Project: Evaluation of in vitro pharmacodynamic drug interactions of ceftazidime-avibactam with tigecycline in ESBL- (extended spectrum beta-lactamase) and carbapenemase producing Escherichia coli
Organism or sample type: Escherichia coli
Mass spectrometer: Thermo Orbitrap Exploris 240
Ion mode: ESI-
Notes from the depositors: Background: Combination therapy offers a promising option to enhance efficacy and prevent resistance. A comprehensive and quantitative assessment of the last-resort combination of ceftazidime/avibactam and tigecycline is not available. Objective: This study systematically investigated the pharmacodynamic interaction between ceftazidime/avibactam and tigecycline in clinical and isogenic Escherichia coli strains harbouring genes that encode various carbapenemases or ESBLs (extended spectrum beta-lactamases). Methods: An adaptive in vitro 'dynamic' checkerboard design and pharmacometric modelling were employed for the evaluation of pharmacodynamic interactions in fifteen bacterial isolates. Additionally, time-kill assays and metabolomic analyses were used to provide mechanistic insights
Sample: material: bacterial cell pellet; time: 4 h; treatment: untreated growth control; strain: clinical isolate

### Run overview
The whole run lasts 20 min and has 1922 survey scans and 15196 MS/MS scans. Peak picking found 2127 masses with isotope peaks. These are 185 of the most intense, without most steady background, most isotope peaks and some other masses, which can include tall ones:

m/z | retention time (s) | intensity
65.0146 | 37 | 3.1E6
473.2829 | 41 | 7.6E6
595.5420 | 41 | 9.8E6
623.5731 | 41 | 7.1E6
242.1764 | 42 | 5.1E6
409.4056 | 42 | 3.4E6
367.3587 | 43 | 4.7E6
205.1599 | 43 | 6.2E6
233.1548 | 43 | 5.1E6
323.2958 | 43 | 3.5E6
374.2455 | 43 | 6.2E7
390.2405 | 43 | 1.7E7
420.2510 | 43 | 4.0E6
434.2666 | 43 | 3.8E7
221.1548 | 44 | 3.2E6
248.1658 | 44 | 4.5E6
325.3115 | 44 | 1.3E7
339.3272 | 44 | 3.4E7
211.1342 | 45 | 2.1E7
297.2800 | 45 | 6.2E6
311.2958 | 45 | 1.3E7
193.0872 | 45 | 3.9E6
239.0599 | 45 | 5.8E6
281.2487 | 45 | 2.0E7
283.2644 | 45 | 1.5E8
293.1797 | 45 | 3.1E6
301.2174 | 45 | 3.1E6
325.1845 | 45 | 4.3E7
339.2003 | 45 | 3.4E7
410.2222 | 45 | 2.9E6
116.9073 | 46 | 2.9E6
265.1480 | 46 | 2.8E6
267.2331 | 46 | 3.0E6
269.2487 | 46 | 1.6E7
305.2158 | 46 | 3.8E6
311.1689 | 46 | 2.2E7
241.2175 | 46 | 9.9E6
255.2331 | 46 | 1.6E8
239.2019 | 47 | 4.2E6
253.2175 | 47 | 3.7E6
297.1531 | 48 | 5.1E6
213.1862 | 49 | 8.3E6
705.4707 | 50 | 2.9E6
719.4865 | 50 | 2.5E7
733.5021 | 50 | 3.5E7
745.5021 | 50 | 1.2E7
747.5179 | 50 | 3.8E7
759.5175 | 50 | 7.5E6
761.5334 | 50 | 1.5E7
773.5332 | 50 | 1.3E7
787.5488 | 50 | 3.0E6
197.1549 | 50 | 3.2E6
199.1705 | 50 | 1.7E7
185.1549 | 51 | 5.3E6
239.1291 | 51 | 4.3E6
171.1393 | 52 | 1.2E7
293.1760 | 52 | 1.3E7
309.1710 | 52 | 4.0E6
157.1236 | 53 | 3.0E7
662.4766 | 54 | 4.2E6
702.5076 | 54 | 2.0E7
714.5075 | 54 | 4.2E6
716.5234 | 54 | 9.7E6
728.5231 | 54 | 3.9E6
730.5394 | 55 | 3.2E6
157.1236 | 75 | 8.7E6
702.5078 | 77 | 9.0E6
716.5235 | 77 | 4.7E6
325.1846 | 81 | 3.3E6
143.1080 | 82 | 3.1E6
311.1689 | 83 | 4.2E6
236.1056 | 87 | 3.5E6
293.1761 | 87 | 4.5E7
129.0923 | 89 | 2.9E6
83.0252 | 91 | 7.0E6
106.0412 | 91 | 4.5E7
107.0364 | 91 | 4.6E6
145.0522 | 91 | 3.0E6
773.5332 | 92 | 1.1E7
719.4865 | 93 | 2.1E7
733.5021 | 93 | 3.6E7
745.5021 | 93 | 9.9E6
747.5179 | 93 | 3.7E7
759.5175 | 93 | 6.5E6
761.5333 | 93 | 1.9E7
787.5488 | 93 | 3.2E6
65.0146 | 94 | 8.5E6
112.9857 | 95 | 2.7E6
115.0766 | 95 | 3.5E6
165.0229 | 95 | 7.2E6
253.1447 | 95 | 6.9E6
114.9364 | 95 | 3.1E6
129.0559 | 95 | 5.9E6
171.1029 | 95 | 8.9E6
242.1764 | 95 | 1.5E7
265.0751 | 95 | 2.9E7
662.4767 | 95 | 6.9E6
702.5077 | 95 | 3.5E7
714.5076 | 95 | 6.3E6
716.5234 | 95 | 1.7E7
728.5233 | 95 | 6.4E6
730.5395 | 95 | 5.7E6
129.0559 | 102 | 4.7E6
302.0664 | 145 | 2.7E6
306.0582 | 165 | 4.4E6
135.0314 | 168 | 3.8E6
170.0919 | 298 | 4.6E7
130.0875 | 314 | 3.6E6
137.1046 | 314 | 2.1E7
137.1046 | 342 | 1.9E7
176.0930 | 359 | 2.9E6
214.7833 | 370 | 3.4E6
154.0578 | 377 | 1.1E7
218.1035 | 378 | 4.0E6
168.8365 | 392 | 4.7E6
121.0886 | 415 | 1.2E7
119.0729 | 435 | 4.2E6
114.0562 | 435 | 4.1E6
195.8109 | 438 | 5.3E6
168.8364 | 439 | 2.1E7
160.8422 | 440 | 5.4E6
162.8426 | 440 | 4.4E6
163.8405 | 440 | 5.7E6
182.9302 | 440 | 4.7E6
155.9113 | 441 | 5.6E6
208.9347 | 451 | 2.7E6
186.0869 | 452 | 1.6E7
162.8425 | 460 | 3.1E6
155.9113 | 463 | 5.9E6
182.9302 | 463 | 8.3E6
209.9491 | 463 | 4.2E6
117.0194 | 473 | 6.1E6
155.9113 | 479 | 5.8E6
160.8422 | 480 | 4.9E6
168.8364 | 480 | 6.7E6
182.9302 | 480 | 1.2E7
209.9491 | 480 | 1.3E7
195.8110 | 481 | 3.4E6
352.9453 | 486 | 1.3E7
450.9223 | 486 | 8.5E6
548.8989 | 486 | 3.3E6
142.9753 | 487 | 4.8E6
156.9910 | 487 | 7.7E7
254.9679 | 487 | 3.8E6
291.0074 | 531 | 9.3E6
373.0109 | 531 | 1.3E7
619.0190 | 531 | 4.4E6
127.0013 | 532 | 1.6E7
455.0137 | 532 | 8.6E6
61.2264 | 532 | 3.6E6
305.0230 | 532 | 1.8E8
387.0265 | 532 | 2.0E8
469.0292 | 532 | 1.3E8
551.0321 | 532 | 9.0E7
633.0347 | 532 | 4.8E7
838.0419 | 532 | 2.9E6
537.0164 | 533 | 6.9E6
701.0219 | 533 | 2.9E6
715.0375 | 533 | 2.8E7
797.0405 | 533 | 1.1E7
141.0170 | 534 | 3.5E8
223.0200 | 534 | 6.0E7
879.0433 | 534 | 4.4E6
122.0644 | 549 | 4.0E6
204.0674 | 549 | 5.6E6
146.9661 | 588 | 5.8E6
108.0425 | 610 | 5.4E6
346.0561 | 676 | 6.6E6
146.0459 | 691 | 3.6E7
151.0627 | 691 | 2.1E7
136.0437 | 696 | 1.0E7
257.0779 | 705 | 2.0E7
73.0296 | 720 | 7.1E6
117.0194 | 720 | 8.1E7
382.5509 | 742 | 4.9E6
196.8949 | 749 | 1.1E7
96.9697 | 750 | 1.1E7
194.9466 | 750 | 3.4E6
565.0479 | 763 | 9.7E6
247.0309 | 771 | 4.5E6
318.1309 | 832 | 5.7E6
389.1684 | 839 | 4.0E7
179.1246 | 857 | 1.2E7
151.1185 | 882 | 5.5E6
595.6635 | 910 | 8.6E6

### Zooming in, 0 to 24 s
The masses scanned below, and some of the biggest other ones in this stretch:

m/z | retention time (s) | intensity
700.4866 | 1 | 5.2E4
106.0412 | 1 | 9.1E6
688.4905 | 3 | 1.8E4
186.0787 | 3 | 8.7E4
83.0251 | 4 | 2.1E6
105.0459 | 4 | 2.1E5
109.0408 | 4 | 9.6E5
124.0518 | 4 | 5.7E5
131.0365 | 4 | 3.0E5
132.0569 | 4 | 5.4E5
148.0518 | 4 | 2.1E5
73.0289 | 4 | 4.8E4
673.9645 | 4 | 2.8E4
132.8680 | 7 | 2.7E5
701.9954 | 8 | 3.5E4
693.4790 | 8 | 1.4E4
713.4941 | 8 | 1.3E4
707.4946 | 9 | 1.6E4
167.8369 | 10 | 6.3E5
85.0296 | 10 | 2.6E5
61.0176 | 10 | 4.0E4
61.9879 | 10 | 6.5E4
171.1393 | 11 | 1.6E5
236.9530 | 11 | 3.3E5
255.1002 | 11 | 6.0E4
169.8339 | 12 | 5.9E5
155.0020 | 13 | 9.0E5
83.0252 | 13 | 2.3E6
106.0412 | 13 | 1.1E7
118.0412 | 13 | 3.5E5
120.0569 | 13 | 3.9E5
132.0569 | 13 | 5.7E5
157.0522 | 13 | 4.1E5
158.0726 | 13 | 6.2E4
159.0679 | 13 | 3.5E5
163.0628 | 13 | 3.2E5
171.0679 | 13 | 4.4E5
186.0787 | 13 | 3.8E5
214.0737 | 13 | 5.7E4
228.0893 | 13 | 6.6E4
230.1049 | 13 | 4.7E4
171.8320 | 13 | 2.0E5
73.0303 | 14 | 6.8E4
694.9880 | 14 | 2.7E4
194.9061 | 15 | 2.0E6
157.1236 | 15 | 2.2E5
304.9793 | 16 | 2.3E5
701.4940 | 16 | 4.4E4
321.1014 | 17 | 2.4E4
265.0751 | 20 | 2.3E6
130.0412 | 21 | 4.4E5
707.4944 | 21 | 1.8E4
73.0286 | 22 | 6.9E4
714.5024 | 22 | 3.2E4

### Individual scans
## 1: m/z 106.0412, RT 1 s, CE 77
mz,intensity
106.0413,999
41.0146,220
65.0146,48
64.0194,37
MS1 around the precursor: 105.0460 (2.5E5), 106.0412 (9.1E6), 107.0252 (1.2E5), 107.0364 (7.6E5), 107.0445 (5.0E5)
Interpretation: C5H4N3-; most likely C5H5N3 as [M-H]-. No structure assigned. Estimated probability 0.90.
Ranked candidates for C5H5N3 [M-H]-:
  0.11 5-ethynyl-1H-imidazol-2-amine, C#Cc1cnc(N)[nH]1
  0.04 CC(CC#N)=NC#N (in silico)
  0.85 not listed
Annotated peaks:
  106.0413: C5H4N3- (precursor)
  65.0146: C3HN2- loss of C2H3N
  64.0194: C4H2N- loss of CH2N2

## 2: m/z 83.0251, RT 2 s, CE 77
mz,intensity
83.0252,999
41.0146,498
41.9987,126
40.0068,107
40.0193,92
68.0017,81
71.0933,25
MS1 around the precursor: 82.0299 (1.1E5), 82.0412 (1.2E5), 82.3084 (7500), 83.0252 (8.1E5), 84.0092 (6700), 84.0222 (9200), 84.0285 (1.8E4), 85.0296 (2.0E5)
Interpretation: C3H3N2O-; most likely C3H4N2O as [M-H]-. No structure assigned. Estimated probability 0.98.
Ranked candidates for C3H4N2O [M-H]-:
  0.25 N-cyanoacetamide, CC(=O)NC#N
  0.75 not listed
Annotated peaks:
  83.0252: C3H3N2O- (precursor)
  68.0017: C2N2O-•
  41.9987: CNO- loss of C2H3N
  40.0193: C2H2N- loss of HNCO

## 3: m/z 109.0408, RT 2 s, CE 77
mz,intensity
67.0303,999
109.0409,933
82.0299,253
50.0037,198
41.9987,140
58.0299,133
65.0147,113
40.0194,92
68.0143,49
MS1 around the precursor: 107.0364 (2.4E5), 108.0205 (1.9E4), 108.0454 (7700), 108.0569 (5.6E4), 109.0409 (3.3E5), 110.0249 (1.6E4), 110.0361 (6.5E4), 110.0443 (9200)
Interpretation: C5H5N2O-; most likely C5H6N2O as [M-H]-. No structure assigned. Estimated probability 0.99.
Ranked candidates for C5H6N2O [M-H]-:
  0.31 N-[(Z)-2-cyanoethenyl]acetamide, CC(=O)NC=CC#N
  0.08 N-(1-cyanoethenyl)acetamide, C=C(C#N)NC(C)=O
  0.61 not listed
Annotated peaks:
  109.0409: C5H5N2O- (precursor)
  82.0299: C4H4NO- loss of HCN
  68.0143: C3H2NO- loss of C2H3N
  67.0303: C3H3N2- loss of C2H2O
  65.0147: C3HN2- loss of C2H4O
  50.0037: C3N- loss of C2H5NO
  41.9987: CNO- loss of C4H5N
  40.0194: C2H2N- loss of C3H3NO

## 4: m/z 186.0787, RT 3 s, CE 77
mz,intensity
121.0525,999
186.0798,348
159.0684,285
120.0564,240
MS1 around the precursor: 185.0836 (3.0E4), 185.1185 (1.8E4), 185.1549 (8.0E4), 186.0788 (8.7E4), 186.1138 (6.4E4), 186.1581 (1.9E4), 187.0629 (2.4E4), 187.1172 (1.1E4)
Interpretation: C9H8N5-; most likely C9H9N5 as [M-H]-. No structure assigned. Estimated probability 0.93.
Annotated peaks:
  186.0798: C9H8N5- (precursor)
  159.0684: C8H7N4- loss of HCN
  121.0525: C5H5N4- loss of C4H3N
  120.0564: C6H6N3- loss of C3H2N2

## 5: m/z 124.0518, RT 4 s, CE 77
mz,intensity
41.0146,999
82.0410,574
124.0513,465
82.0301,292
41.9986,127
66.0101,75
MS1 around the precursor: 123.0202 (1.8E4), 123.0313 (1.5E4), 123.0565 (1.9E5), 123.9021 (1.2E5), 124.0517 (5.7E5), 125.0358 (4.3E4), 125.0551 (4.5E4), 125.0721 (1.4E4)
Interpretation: The ion is C5H6N3O-. Estimated probability 1.00.
Annotated peaks:
  124.0513: C5H6N3O- (precursor)
  82.0410: C3H4N3- loss of C2H2O
  82.0301: C4H4NO- loss of CH2N2
  41.9986: CNO- loss of C4H6N2

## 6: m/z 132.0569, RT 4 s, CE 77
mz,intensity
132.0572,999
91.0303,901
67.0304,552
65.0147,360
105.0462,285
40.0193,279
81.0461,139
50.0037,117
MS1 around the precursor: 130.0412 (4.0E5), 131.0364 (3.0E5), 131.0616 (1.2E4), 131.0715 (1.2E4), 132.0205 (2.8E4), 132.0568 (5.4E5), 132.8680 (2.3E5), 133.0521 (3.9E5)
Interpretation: The ion is C7H6N3-. Estimated probability 1.00.
Annotated peaks:
  132.0572: C7H6N3- (precursor)
  105.0462: C6H5N2- loss of HCN
  91.0303: C5H3N2- loss of C2H3N
  67.0304: C3H3N2- loss of C4H3N
  65.0147: C3HN2- loss of C4H5N
  50.0037: C3N- loss of C4H6N2
  40.0193: C2H2N- loss of C5H4N2

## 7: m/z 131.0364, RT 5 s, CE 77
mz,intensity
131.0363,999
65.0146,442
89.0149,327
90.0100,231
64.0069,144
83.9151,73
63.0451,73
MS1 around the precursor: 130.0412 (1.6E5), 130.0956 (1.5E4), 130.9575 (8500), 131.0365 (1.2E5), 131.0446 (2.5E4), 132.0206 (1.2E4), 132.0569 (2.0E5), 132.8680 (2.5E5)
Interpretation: The ion is C6H3N4-. Estimated probability 1.00. Likely class: Organonitrogen compounds.
Annotated peaks:
  131.0363: C6H3N4- (precursor)
  90.0100: C4N3- loss of C2H3N
  65.0146: C3HN2- loss of C3H2N2
  64.0069: C3N2-•

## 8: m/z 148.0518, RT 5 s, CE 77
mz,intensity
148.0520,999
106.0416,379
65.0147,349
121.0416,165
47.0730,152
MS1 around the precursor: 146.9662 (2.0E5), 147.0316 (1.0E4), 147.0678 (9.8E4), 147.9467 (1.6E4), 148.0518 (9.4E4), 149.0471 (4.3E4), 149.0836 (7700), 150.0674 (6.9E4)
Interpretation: C7H6N3O-; most likely C7H7N3O as [M-H]-. No structure assigned. Estimated probability 0.92.
Ranked candidates for C7H7N3O [M-H]-:
  0.14 5-methyl-3H-[1,2,4]triazolo[1,5-a]pyridin-7-one, Cc1cc(=O)cc2nc[nH]n12
  0.06 5,8-dihydro-3H-pyrido[2,3-d]pyrimidin-4-one, O=c1[nH]cnc2c1CC=CN2
  0.06 1-imidazo[1,2-b]pyrazol-5-ylethanone, CC(=O)n1ccc2nccn21
  0.05 5-methyl-1H-pyrazolo[1,5-a]pyrimidin-7-one, Cc1cc(=O)n2[nH]ccc2n1
  0.69 not listed
Annotated peaks:
  148.0520: C7H6N3O- (precursor)
  121.0416: C6H5N2O- loss of HCN
  106.0416: C5H4N3- loss of C2H2O
  65.0147: C3HN2- loss of C4H5NO

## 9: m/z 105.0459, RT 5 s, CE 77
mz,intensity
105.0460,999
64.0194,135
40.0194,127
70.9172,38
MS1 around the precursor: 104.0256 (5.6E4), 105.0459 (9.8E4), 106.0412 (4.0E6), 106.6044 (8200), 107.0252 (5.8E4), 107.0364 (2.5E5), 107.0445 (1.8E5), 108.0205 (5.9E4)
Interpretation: The ion is C6H5N2-. Estimated probability 0.95.
Annotated peaks:
  105.0460: C6H5N2- (precursor)
  64.0194: C4H2N- loss of C2H3N
  40.0194: C2H2N- loss of C4H3N

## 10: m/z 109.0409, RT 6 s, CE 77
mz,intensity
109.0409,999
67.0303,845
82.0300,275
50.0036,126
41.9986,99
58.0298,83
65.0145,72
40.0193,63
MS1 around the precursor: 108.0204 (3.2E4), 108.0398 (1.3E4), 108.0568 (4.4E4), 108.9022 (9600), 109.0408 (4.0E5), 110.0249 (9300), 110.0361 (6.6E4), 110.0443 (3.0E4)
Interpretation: C5H5N2O-; most likely C5H6N2O as [M-H]-. No structure assigned. Estimated probability 0.99.
Ranked candidates for C5H6N2O [M-H]-:
  0.31 N-[(Z)-2-cyanoethenyl]acetamide, CC(=O)NC=CC#N
  0.08 N-(1-cyanoethenyl)acetamide, C=C(C#N)NC(C)=O
  0.61 not listed
Annotated peaks:
  109.0409: C5H5N2O- (precursor)
  82.0300: C4H4NO- loss of HCN
  67.0303: C3H3N2- loss of C2H2O
  65.0145: C3HN2- loss of C2H4O
  50.0036: C3N- loss of C2H5NO
  41.9986: CNO- loss of C4H5N
  40.0193: C2H2N- loss of C3H3NO

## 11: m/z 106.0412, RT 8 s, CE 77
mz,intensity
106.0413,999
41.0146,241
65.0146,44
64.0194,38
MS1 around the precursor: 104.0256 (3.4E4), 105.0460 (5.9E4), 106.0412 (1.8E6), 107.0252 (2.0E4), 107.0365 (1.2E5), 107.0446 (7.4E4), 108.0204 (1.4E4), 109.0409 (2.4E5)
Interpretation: C5H4N3-; most likely C5H5N3 as [M-H]-. No structure assigned. Estimated probability 0.90.
Ranked candidates for C5H5N3 [M-H]-:
  0.11 5-ethynyl-1H-imidazol-2-amine, C#Cc1cnc(N)[nH]1
  0.04 CC(CC#N)=NC#N (in silico)
  0.85 not listed
Annotated peaks:
  106.0413: C5H4N3- (precursor)
  65.0146: C3HN2- loss of C2H3N
  64.0194: C4H2N- loss of CH2N2

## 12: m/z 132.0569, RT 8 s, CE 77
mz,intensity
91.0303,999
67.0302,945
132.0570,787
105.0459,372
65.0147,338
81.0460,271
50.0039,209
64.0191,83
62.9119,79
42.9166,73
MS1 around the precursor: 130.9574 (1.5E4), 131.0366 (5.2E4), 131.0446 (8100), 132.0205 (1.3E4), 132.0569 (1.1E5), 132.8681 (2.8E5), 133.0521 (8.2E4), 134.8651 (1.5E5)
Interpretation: The ion is C7H6N3-. Estimated probability 1.00.
Annotated peaks:
  132.0570: C7H6N3- (precursor)
  105.0459: C6H5N2- loss of HCN
  91.0303: C5H3N2- loss of C2H3N
  67.0302: C3H3N2- loss of C4H3N
  65.0147: C3HN2- loss of C4H5N
  64.0191: C4H2N- loss of C3H4N2
  50.0039: C3N- loss of C4H6N2

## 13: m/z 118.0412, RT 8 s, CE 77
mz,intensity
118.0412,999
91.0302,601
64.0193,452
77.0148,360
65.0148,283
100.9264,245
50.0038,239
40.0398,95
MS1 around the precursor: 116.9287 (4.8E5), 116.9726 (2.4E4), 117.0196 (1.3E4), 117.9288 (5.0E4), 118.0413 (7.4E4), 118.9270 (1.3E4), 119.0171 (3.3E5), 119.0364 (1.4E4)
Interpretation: C6H4N3-; most likely C6H5N3 as [M-H]-. No structure assigned. Estimated probability 0.98.
Ranked candidates for C6H5N3 [M-H]-:
  0.07 5H-pyrrolo[2,3-b]pyrazine, c1cnc2[nH]ccc2n1
  0.05 propane-1,1,3-tricarbonitrile, N#CCCC(C#N)C#N
  0.03 Pyrazolopyrimidine, c1cnc2ccnn2c1
  0.85 not listed
Annotated peaks:
  118.0412: C6H4N3- (precursor)
  91.0302: C5H3N2- loss of HCN
  77.0148: C4HN2- loss of C2H3N
  65.0148: C3HN2- loss of C3H3N
  64.0193: C4H2N- loss of C2H2N2
  50.0038: C3N- loss of C3H4N2

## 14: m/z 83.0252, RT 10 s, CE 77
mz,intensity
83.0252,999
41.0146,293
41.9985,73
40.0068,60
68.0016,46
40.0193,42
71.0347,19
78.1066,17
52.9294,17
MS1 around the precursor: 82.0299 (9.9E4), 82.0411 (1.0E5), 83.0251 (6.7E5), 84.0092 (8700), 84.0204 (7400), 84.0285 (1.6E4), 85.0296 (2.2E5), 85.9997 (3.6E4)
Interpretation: C3H3N2O-; most likely C3H4N2O as [M-H]-. No structure assigned. Estimated probability 0.98.
Ranked candidates for C3H4N2O [M-H]-:
  0.25 N-cyanoacetamide, CC(=O)NC#N
  0.75 not listed
Annotated peaks:
  83.0252: C3H3N2O- (precursor)
  68.0016: C2N2O-•
  41.9985: CNO- loss of C2H3N
  40.0193: C2H2N- loss of HNCO

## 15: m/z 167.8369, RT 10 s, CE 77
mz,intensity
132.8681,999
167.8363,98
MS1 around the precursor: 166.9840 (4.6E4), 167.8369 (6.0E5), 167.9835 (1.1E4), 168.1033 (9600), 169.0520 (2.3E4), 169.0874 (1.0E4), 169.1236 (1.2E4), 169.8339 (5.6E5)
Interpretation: Reads as inorganic or metal-containing ion. Estimated probability 0.65.

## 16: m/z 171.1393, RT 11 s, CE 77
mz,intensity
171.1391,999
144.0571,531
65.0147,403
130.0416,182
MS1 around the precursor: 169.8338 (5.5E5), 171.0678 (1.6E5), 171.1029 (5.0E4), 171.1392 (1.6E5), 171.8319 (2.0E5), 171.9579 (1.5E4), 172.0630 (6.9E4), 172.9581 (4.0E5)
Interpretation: C10H19O2-; most likely C10H20O2 as [M-H]-. No structure assigned. The spectrum may be mixed.

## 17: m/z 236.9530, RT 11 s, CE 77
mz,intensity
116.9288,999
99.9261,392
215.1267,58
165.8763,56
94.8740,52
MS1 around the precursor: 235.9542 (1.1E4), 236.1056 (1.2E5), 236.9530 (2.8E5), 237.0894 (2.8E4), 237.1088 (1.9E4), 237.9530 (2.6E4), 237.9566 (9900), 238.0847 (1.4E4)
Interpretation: Reads as inorganic or metal-containing ion. Estimated probability 0.65.

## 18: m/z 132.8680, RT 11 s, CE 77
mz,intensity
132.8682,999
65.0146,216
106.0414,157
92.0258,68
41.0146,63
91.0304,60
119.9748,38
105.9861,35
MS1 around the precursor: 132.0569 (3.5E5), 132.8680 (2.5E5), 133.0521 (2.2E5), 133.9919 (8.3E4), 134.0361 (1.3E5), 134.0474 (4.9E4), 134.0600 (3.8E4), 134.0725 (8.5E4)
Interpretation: No confident match or formula. The spectrum may be mixed.

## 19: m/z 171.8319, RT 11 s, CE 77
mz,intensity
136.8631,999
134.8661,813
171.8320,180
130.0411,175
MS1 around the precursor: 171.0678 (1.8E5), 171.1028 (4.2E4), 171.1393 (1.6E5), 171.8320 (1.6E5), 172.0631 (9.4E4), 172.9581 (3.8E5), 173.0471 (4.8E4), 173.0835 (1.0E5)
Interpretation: Reads as inorganic or metal-containing ion. This scan alone may not settle the call. Estimated probability 0.78.

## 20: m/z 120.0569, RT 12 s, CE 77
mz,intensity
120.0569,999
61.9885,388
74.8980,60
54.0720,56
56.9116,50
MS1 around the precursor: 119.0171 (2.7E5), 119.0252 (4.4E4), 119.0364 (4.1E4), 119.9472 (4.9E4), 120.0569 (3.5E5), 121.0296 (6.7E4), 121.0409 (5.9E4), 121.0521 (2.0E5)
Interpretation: The ion is C6H6N3-. This scan alone may not settle the call.

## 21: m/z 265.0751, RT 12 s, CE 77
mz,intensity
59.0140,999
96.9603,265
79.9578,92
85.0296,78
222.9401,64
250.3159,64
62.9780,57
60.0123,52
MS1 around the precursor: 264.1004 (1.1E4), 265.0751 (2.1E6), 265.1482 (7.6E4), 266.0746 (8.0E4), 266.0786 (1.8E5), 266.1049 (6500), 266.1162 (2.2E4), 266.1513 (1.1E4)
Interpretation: The ion is C10H17O6S-. This scan alone may not settle the call. Estimated probability 0.92.
Annotated peaks:
  96.9603: HO4S-
  85.0296: C4H5O2-
  59.0140: C2H3O2-

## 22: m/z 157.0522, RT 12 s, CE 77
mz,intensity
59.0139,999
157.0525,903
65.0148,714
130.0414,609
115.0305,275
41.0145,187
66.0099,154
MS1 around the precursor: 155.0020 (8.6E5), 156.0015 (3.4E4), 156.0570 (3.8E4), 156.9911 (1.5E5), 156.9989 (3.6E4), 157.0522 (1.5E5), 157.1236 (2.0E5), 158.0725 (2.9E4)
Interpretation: C8H5N4-; most likely C8H6N4 as [M-H]-. No structure assigned. Estimated probability 0.92. The spectrum may be mixed.
Ranked candidates for C8H6N4 [M-H]-:
  0.05 [3-(cyanoamino)phenyl]cyanamide, N#CNc1cccc(NC#N)c1
  0.05 [2-(cyanoamino)phenyl]cyanamide, N#CNc1ccccc1NC#N
  0.05 quinoxaline-2,3-diimine, N=C1N=c2ccccc2=NC1=N
  0.04 [4-(cyanoamino)phenyl]cyanamide, N#CNc1ccc(NC#N)cc1
  0.81 not listed
Annotated peaks:
  157.0525: C8H5N4- (precursor)
  130.0414: C7H4N3- loss of HCN
  65.0148: C3HN2- loss of C5H4N2

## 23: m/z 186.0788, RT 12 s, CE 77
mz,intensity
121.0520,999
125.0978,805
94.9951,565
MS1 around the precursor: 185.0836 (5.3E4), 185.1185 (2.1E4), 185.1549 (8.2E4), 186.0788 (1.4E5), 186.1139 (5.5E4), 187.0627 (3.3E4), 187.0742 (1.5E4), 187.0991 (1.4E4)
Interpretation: Tentative composition C9H8N5-.

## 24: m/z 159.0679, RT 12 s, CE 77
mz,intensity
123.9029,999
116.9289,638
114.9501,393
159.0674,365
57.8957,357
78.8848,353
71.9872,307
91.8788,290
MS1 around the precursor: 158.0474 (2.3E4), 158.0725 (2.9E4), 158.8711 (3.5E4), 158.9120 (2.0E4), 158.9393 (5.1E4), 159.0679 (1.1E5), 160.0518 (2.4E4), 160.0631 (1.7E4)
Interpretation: The ion is C8H7N4-. This scan alone may not settle the call. Some main peaks are unassigned, so the spectrum may be mixed. The spectrum may be mixed.

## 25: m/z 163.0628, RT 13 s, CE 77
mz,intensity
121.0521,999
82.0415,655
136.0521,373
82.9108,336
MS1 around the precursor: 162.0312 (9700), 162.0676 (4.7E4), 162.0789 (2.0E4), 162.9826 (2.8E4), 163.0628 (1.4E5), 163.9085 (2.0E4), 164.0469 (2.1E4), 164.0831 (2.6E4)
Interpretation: C7H7N4O-; most likely C7H8N4O as [M-H]-. No structure assigned. Estimated probability 0.71.
Annotated peaks:
  136.0521: C6H6N3O- loss of HCN
  121.0521: C5H5N4- loss of C2H2O
  82.0415: C3H4N3- loss of C4H3NO

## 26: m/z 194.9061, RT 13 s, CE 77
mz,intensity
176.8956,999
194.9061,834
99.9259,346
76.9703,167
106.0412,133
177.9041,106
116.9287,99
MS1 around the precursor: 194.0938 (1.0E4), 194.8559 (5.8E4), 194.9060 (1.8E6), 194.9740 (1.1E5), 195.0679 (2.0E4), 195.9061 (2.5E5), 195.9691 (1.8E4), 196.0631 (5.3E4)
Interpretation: Reads as inorganic or metal-containing ion. Estimated probability 0.80.

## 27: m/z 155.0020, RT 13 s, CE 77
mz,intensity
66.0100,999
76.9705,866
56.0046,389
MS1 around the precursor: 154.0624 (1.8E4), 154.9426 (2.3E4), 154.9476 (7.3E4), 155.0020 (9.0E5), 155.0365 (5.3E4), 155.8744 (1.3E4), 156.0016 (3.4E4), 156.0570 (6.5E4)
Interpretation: Tentative composition C3H7O5S-. This scan alone may not settle the call.

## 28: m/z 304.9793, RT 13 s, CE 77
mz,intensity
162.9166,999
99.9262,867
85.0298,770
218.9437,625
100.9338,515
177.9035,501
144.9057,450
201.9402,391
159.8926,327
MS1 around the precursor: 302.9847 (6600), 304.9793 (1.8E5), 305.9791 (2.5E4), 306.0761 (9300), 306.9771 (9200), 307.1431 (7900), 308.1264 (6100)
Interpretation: Reads as inorganic or metal-containing ion. Estimated probability 0.80.

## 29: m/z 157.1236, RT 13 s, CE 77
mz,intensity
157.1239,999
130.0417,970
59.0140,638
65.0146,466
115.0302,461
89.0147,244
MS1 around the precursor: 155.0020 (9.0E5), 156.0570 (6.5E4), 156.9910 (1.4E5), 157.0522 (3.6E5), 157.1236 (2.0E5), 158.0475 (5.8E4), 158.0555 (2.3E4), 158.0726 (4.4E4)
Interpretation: C9H17O2-; most likely C9H18O2 as [M-H]-. No structure assigned. The spectrum may be mixed.

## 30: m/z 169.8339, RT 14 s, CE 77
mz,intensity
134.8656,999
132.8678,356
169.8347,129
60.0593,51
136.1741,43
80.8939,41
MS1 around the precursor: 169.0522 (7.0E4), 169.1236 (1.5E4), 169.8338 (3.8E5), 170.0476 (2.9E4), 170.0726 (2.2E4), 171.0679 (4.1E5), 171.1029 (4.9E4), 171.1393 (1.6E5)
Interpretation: Reads as inorganic or metal-containing ion. This scan alone may not settle the call. Estimated probability 0.78.

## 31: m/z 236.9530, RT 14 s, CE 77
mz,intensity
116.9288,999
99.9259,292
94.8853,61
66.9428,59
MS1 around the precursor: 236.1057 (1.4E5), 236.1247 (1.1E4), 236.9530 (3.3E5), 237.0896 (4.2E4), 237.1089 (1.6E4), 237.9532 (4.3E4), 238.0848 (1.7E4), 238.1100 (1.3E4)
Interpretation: Reads as inorganic or metal-containing ion. Estimated probability 0.65.

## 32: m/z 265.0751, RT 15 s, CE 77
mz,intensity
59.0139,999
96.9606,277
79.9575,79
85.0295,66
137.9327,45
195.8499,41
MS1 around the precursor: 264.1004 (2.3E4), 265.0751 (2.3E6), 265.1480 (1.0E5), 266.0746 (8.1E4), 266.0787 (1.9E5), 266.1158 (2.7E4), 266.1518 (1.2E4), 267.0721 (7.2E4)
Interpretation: The ion is C10H17O6S-. This scan alone may not settle the call. Estimated probability 0.92.
Annotated peaks:
  96.9606: HO4S-
  85.0295: C4H5O2-
  59.0139: C2H3O2-

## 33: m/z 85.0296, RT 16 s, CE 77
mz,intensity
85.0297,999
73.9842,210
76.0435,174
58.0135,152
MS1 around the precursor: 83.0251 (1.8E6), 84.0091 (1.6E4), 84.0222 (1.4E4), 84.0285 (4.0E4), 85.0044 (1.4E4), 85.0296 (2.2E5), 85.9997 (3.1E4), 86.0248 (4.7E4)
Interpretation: The ion is C4H5O2-.

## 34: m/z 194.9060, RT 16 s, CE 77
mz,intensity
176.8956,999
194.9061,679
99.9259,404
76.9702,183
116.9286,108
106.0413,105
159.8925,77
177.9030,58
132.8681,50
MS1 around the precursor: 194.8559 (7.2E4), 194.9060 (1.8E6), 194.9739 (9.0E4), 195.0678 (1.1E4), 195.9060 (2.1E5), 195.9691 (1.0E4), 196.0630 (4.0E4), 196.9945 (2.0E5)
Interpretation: Reads as inorganic or metal-containing ion. Estimated probability 0.80.

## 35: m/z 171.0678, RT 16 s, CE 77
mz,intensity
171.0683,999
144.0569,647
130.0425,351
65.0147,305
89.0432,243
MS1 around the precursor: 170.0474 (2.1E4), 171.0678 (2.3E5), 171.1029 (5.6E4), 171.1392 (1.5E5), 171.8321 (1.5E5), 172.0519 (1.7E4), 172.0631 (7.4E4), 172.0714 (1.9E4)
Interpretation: C9H7N4-; most likely C9H8N4 as [M-H]-. No structure assigned. Estimated probability 0.86.
Annotated peaks:
  171.0683: C9H7N4- (precursor)
  144.0569: C8H6N3- loss of HCN
  65.0147: C3HN2-

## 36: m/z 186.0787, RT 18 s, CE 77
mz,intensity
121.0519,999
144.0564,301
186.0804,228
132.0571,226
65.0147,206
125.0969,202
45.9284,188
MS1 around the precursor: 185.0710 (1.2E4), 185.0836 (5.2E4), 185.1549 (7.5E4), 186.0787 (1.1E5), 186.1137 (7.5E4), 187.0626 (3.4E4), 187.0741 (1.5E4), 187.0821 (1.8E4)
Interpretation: C9H8N5-; most likely C9H9N5 as [M-H]-. No structure assigned. Estimated probability 0.85.
Annotated peaks:
  186.0804: C9H8N5- (precursor)
  144.0564: C8H6N3- loss of CH2N2
  132.0571: C7H6N3- loss of C2H2N2
  121.0519: C5H5N4- loss of C4H3N
  65.0147: C3HN2-

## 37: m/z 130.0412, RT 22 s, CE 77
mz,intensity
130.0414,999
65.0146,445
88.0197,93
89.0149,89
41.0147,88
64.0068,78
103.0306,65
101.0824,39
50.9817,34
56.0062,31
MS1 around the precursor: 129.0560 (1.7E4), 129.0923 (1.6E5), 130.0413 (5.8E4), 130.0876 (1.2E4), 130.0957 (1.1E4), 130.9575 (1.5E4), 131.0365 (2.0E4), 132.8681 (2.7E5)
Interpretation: The ion is C7H4N3-. Estimated probability 1.00.
Annotated peaks:
  130.0414: C7H4N3- (precursor)
  65.0146: C3HN2- loss of C4H3N
  64.0068: C3N2-•

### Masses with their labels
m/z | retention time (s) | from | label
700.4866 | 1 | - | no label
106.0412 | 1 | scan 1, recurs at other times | probably C5H5N3 [M-H]- (perhaps background, or a peak's tail)
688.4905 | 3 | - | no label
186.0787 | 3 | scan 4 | probably C9H9N5 [M-H]-
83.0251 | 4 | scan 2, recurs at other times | probably C3H4N2O [M-H]- (perhaps background, or a peak's tail)
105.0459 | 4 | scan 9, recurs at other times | C6H5N2- (perhaps background, or a peak's tail)
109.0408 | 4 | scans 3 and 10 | probably C5H6N2O [M-H]-
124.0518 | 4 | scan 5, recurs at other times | C5H6N3O- (perhaps background, or a peak's tail)
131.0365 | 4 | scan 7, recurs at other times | C6H3N4- (perhaps background, or a peak's tail)
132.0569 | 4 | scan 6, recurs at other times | C7H6N3- (perhaps background, or a peak's tail)
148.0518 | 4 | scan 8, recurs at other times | probably C7H7N3O [M-H]- (perhaps background, or a peak's tail)
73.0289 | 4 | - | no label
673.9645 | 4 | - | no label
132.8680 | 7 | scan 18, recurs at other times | no label (perhaps background, or a peak's tail)
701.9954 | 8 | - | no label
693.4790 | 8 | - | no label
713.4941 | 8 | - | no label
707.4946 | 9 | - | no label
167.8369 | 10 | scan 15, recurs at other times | probably an inorganic or metal-containing ion (perhaps background, or a peak's tail)
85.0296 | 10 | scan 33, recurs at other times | probably C4H5O2- (perhaps background, or a peak's tail)
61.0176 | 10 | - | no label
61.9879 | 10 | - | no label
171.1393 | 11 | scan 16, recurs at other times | probably C10H20O2 [M-H]- (the spectrum may be mixed) (perhaps background, or a peak's tail)
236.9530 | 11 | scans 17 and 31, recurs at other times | probably an inorganic or metal-containing ion (perhaps background, or a peak's tail)
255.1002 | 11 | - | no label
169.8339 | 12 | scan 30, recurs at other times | probably an inorganic or metal-containing ion (perhaps background, or a peak's tail)
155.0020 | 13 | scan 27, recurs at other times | tentatively C3H7O5S- (perhaps background, or a peak's tail)
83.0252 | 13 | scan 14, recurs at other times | probably C3H4N2O [M-H]- (perhaps background, or a peak's tail)
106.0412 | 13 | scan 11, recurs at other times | probably C5H5N3 [M-H]- (perhaps background, or a peak's tail)
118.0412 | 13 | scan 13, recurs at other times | probably C6H5N3 [M-H]- (perhaps background, or a peak's tail)
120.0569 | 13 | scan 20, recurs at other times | probably C6H6N3- (perhaps background, or a peak's tail)
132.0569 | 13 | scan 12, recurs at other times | C7H6N3- (perhaps background, or a peak's tail)
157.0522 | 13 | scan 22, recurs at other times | probably C8H6N4 [M-H]- (the spectrum may be mixed) (perhaps background, or a peak's tail)
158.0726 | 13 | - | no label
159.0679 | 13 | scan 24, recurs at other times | probably C8H7N4- (the spectrum may be mixed) (perhaps background, or a peak's tail)
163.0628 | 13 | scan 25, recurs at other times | probably C7H8N4O [M-H]- (perhaps background, or a peak's tail)
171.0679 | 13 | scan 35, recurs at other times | probably C9H8N4 [M-H]- (perhaps background, or a peak's tail)
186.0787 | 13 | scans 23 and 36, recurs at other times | probably C9H9N5 [M-H]- (perhaps background, or a peak's tail)
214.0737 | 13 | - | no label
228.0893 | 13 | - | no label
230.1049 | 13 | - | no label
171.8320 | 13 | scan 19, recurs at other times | probably an inorganic or metal-containing ion (perhaps background, or a peak's tail)
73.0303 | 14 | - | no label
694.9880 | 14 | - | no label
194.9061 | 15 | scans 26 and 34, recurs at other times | probably an inorganic or metal-containing ion (perhaps background, or a peak's tail)
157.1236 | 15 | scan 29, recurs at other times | probably C9H18O2 [M-H]- (the spectrum may be mixed) (perhaps background, or a peak's tail)
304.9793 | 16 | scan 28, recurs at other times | probably an inorganic or metal-containing ion (perhaps background, or a peak's tail)
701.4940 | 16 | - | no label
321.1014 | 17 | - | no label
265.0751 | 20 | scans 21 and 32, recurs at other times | probably C10H17O6S- (perhaps background, or a peak's tail)
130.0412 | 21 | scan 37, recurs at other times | C7H4N3- (perhaps background, or a peak's tail)
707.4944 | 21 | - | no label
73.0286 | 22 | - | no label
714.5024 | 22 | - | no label